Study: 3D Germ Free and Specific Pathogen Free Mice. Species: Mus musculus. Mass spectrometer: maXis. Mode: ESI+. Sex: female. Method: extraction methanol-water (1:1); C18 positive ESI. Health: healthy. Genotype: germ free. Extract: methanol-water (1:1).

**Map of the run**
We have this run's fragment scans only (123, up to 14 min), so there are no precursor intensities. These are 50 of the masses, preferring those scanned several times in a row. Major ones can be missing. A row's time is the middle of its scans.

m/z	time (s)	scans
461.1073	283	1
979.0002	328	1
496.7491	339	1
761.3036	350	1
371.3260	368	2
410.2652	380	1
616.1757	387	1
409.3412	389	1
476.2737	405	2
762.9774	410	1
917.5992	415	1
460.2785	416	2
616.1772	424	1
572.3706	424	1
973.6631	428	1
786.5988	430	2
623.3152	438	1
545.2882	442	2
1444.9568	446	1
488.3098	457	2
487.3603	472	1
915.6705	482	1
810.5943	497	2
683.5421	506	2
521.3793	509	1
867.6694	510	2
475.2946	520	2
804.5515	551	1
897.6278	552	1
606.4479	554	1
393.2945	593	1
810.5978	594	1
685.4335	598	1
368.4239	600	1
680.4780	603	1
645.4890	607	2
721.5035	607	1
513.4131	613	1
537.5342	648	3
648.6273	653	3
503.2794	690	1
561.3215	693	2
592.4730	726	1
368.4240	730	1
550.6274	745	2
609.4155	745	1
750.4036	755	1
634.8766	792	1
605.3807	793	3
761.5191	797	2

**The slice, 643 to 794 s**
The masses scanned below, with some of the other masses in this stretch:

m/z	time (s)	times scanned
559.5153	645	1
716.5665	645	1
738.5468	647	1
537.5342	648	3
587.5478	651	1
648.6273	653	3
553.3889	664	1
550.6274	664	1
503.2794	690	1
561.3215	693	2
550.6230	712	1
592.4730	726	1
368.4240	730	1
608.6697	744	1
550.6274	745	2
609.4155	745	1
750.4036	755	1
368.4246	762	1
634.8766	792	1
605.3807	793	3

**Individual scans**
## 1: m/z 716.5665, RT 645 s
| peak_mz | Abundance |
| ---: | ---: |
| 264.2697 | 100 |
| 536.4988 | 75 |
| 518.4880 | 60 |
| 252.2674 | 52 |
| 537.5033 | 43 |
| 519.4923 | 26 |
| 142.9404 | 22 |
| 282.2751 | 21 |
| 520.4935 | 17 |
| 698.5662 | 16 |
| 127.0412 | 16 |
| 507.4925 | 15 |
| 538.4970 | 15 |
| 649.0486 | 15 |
C40H78NO9+; most likely C40H77NO9 as [M+H]+. No structure assigned.

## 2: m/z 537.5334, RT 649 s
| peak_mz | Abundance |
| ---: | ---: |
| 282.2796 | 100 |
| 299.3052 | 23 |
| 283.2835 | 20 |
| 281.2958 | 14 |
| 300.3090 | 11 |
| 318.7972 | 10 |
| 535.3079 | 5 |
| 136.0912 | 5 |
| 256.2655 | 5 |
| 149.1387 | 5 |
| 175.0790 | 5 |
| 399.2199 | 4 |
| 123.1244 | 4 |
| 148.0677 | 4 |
C34H69N2O2+; most likely C34H68N2O2 as [M+H]+. No structure assigned. Estimated probability 0.70.
Structure candidates for C34H68N2O2 [M+H]+, most likely first:
- 0.20 N-[2-(hexadecanoylamino)ethyl]hexadecanamide, CCCCCCCCCCCCCCCC(=O)NCCNC(=O)CCCCCCCCCCCCCCC
- 0.03 2-hexyl-N-[2-(2-hexyldecanoylamino)ethyl]decanamide, CCCCCCCCC(CCCCCC)C(=O)NCCNC(=O)C(CCCCCC)CCCCCCCC
- 0.77 not listed

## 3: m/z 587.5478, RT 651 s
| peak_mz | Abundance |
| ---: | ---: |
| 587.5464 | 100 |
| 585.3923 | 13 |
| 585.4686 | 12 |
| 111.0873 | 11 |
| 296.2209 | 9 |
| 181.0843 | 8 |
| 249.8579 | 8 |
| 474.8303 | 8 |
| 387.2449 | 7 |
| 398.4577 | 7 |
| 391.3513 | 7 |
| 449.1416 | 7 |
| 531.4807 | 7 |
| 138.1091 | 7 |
Ion formula probably C36H72N2NaO2+. Another ion of the same compound would help confirm this.

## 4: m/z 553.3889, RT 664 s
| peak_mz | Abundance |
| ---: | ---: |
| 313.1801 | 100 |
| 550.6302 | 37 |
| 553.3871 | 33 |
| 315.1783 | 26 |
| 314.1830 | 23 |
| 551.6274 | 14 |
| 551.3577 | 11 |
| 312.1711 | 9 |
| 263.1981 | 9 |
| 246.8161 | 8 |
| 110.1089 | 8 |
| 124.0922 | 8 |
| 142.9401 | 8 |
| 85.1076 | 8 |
Ion formula probably C33H54NaO5+. This scan alone may not settle the call.

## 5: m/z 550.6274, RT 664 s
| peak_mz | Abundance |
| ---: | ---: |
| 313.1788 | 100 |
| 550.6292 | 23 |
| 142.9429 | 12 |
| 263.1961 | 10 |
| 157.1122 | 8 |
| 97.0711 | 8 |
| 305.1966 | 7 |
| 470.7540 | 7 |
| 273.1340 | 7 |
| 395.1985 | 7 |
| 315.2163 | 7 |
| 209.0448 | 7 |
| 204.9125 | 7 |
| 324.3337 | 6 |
Ion formula probably C38H80N+. Much of the strong signal is not assigned to this ion.

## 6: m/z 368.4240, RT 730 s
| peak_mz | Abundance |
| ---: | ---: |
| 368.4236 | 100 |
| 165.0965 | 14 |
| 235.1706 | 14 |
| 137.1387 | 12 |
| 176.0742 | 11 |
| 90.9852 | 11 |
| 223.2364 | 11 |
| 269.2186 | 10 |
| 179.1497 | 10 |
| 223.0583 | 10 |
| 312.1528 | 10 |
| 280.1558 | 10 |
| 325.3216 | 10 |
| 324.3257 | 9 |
Ion formula probably C25H54N+. This scan alone may not settle the call. Much of the strong signal is not assigned to this ion.

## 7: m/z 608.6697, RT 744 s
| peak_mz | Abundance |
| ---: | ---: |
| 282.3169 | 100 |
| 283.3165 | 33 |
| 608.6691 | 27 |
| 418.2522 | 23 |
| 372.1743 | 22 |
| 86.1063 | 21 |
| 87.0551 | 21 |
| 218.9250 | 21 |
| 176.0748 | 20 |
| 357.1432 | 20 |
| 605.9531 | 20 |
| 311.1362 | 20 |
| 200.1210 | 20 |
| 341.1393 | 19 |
Ion formula probably C41H86NO+. Much of the strong signal is not assigned to this ion.

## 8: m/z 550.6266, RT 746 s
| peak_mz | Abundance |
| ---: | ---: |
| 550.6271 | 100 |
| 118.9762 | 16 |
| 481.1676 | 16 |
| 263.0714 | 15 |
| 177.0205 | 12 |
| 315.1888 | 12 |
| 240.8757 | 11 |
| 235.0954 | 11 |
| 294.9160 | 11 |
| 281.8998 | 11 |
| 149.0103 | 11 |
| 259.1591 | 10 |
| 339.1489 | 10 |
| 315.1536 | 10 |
Ion formula probably C38H80N+. This scan alone may not settle the call. Much of the strong signal is not assigned to this ion.

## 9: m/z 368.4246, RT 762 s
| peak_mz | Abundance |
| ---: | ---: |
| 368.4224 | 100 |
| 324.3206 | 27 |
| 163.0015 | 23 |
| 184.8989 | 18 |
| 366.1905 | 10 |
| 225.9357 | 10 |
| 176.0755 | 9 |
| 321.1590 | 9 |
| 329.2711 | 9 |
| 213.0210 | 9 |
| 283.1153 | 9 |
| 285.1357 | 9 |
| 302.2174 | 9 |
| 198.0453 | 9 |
Ion formula probably C25H54N+.

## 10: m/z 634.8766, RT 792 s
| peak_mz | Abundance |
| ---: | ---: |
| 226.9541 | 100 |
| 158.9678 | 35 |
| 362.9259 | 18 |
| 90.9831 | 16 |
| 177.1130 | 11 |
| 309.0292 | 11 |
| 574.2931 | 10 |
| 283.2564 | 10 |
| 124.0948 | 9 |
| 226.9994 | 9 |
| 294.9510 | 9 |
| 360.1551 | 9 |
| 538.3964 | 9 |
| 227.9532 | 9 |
Reads as salt cluster ion. This scan alone may not settle the call. Estimated probability 0.78.

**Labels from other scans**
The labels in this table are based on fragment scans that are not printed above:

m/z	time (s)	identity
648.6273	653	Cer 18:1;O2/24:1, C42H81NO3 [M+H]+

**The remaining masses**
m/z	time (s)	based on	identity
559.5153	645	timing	probably [M+Na]+ of the molecule that gives 537.5342 (C34H68N2O2)
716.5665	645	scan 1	probably C40H77NO9 [M+H]+
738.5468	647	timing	probably [M+Na]+ of the molecule that gives 716.5665 (C40H77NO9)
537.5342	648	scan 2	probably C34H68N2O2 [M+H]+
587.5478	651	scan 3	tentatively C36H72N2NaO2+
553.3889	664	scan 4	tentatively C33H54NaO5+
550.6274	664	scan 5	tentatively C38H80N+ (the spectrum may be mixed)
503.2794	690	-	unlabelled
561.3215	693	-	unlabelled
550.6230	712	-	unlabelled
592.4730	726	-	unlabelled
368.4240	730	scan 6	tentatively C25H54N+ (the spectrum may be mixed)
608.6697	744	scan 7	tentatively C41H86NO+ (the spectrum may be mixed)
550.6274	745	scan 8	tentatively C38H80N+ (the spectrum may be mixed)
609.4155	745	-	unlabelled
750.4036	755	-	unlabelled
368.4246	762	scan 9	tentatively C25H54N+
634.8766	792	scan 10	probably a salt cluster ion
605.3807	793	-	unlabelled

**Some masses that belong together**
- At 645 s, 2 masses probably come from one molecule, C40H77NO9: 716.5665 [M+H]+ and 738.5468 [M+Na]+.
- At 648 s, 2 masses probably come from one molecule, C34H68N2O2: 537.5342 [M+H]+ and 559.5153 [M+Na]+.